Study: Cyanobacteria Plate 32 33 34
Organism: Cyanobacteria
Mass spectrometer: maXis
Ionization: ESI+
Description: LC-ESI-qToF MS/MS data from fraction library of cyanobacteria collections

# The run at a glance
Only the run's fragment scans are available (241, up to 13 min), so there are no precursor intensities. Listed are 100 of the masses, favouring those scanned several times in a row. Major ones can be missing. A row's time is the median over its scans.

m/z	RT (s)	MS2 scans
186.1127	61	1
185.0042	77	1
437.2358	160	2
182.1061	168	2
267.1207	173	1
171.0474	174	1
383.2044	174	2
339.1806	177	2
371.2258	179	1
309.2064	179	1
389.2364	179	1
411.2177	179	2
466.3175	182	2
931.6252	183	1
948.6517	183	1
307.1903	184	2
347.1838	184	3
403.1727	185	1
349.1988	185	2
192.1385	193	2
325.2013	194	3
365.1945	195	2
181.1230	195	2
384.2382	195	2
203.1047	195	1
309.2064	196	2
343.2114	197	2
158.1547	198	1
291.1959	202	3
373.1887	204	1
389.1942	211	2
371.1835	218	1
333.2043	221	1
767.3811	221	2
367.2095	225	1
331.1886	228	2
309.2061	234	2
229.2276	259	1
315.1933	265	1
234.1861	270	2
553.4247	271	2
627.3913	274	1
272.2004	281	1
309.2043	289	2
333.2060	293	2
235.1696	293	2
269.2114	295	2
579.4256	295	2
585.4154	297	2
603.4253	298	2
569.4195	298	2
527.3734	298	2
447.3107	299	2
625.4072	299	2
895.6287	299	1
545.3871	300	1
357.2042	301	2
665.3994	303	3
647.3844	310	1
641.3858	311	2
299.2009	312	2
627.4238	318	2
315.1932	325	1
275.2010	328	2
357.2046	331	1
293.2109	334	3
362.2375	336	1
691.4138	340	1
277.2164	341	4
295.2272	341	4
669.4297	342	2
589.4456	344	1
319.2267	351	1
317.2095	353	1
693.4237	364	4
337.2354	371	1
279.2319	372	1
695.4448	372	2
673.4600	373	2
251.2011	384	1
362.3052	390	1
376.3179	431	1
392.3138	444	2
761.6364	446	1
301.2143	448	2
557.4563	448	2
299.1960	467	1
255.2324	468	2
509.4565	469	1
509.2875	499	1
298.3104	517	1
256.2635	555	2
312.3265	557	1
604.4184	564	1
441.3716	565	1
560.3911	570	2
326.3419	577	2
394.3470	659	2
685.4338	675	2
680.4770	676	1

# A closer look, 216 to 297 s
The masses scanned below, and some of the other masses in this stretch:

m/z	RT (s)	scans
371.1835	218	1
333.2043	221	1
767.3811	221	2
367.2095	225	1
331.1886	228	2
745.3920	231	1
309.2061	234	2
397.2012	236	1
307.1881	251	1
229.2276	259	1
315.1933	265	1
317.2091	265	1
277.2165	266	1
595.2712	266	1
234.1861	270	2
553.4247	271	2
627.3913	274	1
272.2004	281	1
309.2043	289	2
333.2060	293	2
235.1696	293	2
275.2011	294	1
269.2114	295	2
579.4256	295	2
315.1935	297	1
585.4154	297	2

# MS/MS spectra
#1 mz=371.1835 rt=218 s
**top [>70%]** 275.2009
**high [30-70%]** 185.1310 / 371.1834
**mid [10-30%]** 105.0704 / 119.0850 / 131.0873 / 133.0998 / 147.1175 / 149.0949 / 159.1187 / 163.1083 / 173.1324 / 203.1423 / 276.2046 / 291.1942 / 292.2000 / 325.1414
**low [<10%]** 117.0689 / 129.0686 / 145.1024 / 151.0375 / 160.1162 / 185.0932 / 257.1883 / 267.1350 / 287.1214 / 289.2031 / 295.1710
Ion formula probably C20H28NaO5+. Confidence 0.55.
Peaks: 105.0704: C8H9+ | 117.0689: C9H9+ | 119.0850: C9H11+ | 147.1175: C11H15+ | 151.0375: C6H8NaO3+ | 163.1083: C9H16NaO+ | 173.1324: C13H17+ | 185.0932: C11H14NaO+ | 203.1423: C14H19O+ | 267.1350: C16H20NaO2+ | 275.2009: C18H27O2+ (C2HNaO3 lost) | 295.1710: C20H23O2+ | 325.1414: C18H22NaO4+ (C2H6O lost) | 371.1834: precursor

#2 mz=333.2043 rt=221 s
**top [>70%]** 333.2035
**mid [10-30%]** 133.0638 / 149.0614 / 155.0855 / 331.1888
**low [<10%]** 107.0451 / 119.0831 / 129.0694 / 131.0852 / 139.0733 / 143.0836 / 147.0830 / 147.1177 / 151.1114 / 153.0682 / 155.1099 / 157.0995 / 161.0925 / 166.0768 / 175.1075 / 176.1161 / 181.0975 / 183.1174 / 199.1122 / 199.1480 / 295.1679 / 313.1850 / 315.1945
Ion formula probably C18H30NaO4+. A better scan would help confirm this. Confidence 0.76.
Peaks: 129.0694: C10H9+ | 131.0852: C10H11+ | 133.0638: C9H9O+ | 139.0733: C6H12NaO2+ | 147.1177: C11H15+ | 151.1114: C10H15O+ | 155.0855: C12H11+ | 161.0925: C9H14NaO+ | 183.1174: C14H15+ | 199.1480: C15H19+ | 315.1945: C18H28NaO3+ (H2O lost) | 333.2035: precursor

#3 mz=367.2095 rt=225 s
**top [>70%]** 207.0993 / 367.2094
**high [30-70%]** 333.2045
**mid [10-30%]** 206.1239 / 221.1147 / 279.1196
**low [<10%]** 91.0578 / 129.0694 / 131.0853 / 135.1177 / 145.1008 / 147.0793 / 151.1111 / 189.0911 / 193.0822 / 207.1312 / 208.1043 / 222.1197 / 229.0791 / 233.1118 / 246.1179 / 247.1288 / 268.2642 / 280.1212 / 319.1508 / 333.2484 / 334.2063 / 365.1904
Tentatively the lipid FA 18:2;O4 (C18H32O6, [M+Na]+). Confidence 0.51.
Peaks: 129.0694: C10H9+ | 131.0853: C10H11+ | 135.1177: C10H15+ | 145.1008: C11H13+ | 147.0793: C10H11O+ | 151.1111: C10H15O+ | 189.0911: C12H13O2+ | 193.0822: C9H14NaO3+ | 207.0993: C10H16NaO3+ | 221.1147: C11H18NaO3+ | 247.1288: C13H20NaO3+ | 279.1196: C13H20NaO5+ (C5H12O lost) | 367.2094: precursor

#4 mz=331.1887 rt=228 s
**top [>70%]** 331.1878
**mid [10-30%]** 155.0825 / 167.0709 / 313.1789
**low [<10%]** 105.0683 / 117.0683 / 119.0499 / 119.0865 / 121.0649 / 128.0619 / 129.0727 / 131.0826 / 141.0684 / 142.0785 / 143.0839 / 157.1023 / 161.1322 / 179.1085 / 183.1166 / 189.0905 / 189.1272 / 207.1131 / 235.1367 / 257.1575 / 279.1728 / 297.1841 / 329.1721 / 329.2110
Ion formula probably C18H28NaO4+. A better scan would help confirm this. Confidence 0.78.
Peaks: 119.0499: C8H7O+ | 119.0865: C9H11+ | 121.0649: C8H9O+ | 128.0619: C10H8+• | 142.0785: C11H10+• | 161.1322: C12H17+ | 167.0709: C9H11O3+ | 189.0905: C12H13O2+ | 189.1272: C13H17O+ | 313.1789: C18H26NaO3+ (H2O lost) | 331.1878: precursor

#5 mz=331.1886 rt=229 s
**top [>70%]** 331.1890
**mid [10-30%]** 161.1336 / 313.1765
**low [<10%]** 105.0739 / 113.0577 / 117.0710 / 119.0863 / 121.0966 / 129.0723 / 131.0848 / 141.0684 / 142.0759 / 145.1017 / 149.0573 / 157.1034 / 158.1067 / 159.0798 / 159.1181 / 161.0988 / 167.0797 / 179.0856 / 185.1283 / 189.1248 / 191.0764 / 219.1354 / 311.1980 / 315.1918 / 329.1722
Ion formula probably C18H28NaO4+.

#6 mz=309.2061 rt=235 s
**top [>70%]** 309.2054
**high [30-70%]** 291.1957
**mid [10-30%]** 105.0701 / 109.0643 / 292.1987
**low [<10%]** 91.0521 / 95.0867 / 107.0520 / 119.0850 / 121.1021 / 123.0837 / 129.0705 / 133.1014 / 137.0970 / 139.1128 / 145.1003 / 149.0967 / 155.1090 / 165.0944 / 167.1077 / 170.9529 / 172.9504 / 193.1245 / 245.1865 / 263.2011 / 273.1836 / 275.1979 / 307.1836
Composition C18H29O4+; not identified further. Confidence 0.99.
Structure candidates for C18H28O4 [M+H]+, most likely first: 0.07 9-A1-PhytoP, CCC1C=CC(=O)C1C=CC(O)CCCCCCCC(=O)O | 0.05 16-B1-PhytoP (LMFA02030004), CCC(O)C=CC1=C(CCCCCCCC(=O)O)C(=O)CC1 | 0.88 other
Peaks: 105.0701: C8H9+ | 109.0643: C7H9O+ | 119.0850: C9H11+ | 121.1021: C9H13+ | 129.0705: C10H9+ | 133.1014: C10H13+ | 137.0970: C9H13O+ | 139.1128: C9H15O+ | 145.1003: C11H13+ | 149.0967: C10H13O+ | 167.1077: C10H15O2+ | 263.2011: C17H27O2+ (CH2O2 lost) | 273.1836: C18H25O2+ (2 H2O lost) | 291.1957: C18H27O3+ (H2O lost) | 309.2054: precursor

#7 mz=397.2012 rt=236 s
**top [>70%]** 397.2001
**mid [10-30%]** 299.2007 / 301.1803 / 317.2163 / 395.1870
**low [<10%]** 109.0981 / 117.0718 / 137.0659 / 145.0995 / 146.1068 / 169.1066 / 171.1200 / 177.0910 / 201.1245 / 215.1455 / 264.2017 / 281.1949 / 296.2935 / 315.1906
Ion formula probably C24H29O5+. Another ion of the same compound would help confirm this.

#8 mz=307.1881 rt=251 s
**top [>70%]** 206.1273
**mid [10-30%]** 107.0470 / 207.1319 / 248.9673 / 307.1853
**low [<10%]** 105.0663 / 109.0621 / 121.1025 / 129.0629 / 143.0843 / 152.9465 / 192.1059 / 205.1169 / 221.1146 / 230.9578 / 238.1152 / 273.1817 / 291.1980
Ion formula probably C16H28NaO4+. A better scan would help confirm this. Confidence 0.72.
Peaks: 107.0470: C5H8NaO+ | 109.0621: C5H10NaO+ | 221.1146: C11H18NaO3+ (C5H10O lost) | 307.1853: precursor

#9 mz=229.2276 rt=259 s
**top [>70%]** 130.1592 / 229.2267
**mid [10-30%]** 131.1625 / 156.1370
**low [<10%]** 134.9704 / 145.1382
Ion formula probably C13H29N2O+. This spectrum alone may not be enough to confirm it. Confidence 0.78.
Structure candidates for C13H28N2O [M+H]+, most likely first: 0.10 1,1,3-tributylurea, CCCCNC(=O)N(CCCC)CCCC | 0.90 other
Peaks: 130.1592: C8H20N+ (C5H9NO lost) | 229.2267: precursor

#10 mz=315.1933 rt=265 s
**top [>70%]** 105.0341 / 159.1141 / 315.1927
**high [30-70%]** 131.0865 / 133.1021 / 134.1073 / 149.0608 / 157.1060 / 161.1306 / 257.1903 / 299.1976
Ion formula probably C18H28NaO3+. Confidence 0.59.
Structure candidates for C18H28O3 [M+Na]+, most likely first: 0.11 CC(=O)OCC12COC3(CCCC3)C(C(C)=CC1C)C2C | 0.89 other
Peaks: 105.0341: C7H5O+ | 131.0865: C10H11+ | 133.1021: C10H13+ | 257.1903: C18H25O+ | 315.1927: precursor

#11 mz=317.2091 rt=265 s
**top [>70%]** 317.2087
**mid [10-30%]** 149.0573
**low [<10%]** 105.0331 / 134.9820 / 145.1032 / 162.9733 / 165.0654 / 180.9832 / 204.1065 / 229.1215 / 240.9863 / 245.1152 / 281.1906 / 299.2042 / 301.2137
Ion formula probably C18H30NaO3+. A better scan would help confirm this.

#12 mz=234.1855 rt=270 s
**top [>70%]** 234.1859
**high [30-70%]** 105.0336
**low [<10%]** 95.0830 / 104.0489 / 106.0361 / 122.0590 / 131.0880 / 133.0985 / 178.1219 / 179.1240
[M+H]+ of C15H23NO; best candidate, uncertain: N,N-dibutylbenzamide, CCCCN(CCCC)C(=O)c1ccccc1. Confidence 0.51. Likely class: Benzene and substituted derivatives.
Structure candidates for C15H23NO [M+H]+, most likely first: 0.51 N,N-dibutylbenzamide, CCCCN(CCCC)C(=O)c1ccccc1 | 0.49 other
Peaks: 104.0489: C7H6N+ | 105.0336: C7H5O+ | 122.0590: C7H8NO+ | 178.1219: C11H16NO+ (C4H8 lost) | 234.1859: precursor

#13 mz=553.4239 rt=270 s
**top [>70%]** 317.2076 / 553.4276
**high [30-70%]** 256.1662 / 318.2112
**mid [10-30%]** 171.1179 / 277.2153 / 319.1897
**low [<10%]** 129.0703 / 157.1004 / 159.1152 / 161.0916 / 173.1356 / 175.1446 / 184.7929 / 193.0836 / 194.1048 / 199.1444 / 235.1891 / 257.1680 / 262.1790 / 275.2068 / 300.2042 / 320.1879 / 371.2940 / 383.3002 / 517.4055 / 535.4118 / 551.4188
Low-mass fragments fit 171.1179 C13H15+, 161.0916 C6H13N2O3+, 157.1004 C12H13+, 129.0703 C10H9+.

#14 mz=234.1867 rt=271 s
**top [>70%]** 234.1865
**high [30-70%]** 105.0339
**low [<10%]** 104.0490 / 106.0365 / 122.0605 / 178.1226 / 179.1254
[M+H]+ of C15H23NO; best candidate, uncertain: N,N-dibutylbenzamide, CCCCN(CCCC)C(=O)c1ccccc1. Confidence 0.51. Likely class: Benzene and substituted derivatives.
Structure candidates for C15H23NO [M+H]+, most likely first: 0.51 N,N-dibutylbenzamide, CCCCN(CCCC)C(=O)c1ccccc1 | 0.49 other
Peaks: 104.0490: C7H6N+ | 105.0339: C7H5O+ | 122.0605: C7H8NO+ | 178.1226: C11H16NO+ (C4H8 lost) | 234.1865: precursor

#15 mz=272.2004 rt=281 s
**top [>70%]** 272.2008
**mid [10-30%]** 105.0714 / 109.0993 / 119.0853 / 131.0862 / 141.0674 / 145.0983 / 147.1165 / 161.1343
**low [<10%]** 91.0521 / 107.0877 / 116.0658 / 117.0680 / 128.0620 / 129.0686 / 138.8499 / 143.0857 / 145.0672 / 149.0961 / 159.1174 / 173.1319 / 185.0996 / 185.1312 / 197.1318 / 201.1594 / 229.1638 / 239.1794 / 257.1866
Composition C18H26NO+; not identified further.

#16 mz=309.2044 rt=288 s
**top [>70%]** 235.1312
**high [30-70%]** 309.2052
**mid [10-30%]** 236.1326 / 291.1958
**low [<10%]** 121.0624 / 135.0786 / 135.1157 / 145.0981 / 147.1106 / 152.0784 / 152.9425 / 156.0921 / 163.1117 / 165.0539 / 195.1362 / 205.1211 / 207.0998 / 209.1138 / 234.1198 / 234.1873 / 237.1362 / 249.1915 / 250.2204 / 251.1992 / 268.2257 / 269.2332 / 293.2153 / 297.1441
Ranked ion formulas (unconfirmed): C18H29O4+ 0.52. Under C18H29O4+: assigned product ions: 291.1958 C18H27O3+, 235.1312 C14H19O3+, 165.0539 C9H9O3+, 163.1117 C11H15O+, 135.1157 C10H15+.

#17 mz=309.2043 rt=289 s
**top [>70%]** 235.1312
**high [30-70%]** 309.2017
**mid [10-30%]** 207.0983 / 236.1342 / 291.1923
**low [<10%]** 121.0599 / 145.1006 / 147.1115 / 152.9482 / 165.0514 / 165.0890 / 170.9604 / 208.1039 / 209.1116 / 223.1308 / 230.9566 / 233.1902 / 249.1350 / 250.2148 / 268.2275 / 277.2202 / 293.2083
Likely formula C16H30O4 ([M+Na]+, ion C16H30NaO4+). Confidence 0.87.
Peaks: 165.0514: C7H10NaO3+ | 165.0890: C8H14NaO2+ | 207.0983: C10H16NaO3+ | 235.1312: C12H20NaO3+ (C4H10O lost) | 291.1923: C16H28NaO3+ (H2O lost) | 309.2017: precursor

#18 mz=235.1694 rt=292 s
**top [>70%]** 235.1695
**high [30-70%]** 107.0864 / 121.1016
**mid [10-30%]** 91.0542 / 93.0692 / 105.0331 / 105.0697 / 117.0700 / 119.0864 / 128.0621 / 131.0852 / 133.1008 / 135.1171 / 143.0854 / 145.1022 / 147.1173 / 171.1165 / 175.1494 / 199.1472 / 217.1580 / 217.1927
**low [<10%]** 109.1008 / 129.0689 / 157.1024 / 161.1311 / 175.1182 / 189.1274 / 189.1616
Composition C15H23O2+; not identified further. Confidence 1.00.
Structure candidates for C15H22O2 [M+H]+, most likely first: 0.33 9-phenyl nonanoic acid, O=C(O)CCCCCCCCc1ccccc1 | 0.67 other
Peaks: 91.0542: C7H7+ | 93.0692: C7H9+ | 105.0331: C7H5O+ | 105.0697: C8H9+ | 107.0864: C8H11+ | 109.1008: C8H13+ | 117.0700: C9H9+ | 119.0864: C9H11+ | 121.1016: C9H13+ | 128.0621: C10H8+• | 129.0689: C10H9+ | 131.0852: C10H11+ | 133.1008: C10H13+ | 135.1171: C10H15+ | 147.1173: C11H15+ (C4H8O2 lost) | 171.1165: C13H15+ | 189.1274: C13H17O+ (C2H6O lost) | 199.1472: C15H19+ (2 H2O lost) | 217.1580: C15H21O+ (H2O lost) | 235.1695: precursor

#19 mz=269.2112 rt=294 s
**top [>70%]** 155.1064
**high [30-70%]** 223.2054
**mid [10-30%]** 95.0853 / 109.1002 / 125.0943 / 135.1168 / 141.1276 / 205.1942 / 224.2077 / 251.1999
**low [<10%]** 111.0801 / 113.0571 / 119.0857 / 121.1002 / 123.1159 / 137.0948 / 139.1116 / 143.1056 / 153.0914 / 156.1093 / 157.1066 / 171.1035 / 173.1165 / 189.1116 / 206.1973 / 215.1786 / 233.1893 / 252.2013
Composition C16H29O3+; not identified further. Confidence 0.95.
Peaks: 95.0853: C7H11+ | 109.1002: C8H13+ | 111.0801: C7H11O+ | 119.0857: C9H11+ | 121.1002: C9H13+ | 123.1159: C9H15+ | 135.1168: C10H15+ | 139.1116: C9H15O+ | 141.1276: C9H17O+ | 143.1056: C8H15O2+ | 153.0914: C9H13O2+ | 155.1064: C9H15O2+ | 173.1165: C9H17O3+ (C7H12 lost) | 205.1942: C15H25+ (CH2O2 + H2O lost) | 215.1786: C16H23+ (3 H2O lost) | 223.2054: C15H27O+ (CH2O2 lost) | 233.1893: C16H25O+ (2 H2O lost) | 251.1999: C16H27O2+ (H2O lost)

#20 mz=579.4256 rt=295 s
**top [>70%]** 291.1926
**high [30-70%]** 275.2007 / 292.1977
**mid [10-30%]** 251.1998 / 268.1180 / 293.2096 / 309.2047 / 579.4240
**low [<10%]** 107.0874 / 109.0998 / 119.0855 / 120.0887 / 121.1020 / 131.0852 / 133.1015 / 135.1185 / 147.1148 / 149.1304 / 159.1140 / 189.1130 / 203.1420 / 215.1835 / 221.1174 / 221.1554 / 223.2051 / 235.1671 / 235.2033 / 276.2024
Low-mass fragments fit 133.1015 C10H13+, 131.0852 C10H11+, 121.1020 C9H13+, 119.0855 C9H11+.

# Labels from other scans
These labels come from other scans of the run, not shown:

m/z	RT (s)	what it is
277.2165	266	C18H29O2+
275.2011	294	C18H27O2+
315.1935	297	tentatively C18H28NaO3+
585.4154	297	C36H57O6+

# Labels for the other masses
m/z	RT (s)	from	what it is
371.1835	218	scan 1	tentatively C20H28NaO5+
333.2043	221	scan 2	tentatively C18H30NaO4+
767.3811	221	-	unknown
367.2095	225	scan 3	tentatively FA 18:2;O4, C18H32O6 [M+Na]+
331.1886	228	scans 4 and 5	tentatively C18H28NaO4+
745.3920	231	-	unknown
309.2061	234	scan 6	C18H29O4+
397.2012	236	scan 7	tentatively C24H29O5+
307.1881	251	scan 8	tentatively C16H28NaO4+
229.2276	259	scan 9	tentatively C13H29N2O+
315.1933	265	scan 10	tentatively C18H28NaO3+
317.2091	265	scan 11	tentatively C18H30NaO3+
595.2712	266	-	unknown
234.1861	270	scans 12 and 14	tentatively N,N-dibutylbenzamide, C15H23NO [M+H]+, usually a lab contaminant
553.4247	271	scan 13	unknown
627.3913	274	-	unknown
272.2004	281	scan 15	probably C18H26NO+
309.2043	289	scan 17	probably C16H30O4 [M+Na]+
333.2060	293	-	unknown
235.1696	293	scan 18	C15H23O2+
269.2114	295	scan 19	C16H29O3+
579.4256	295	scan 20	unknown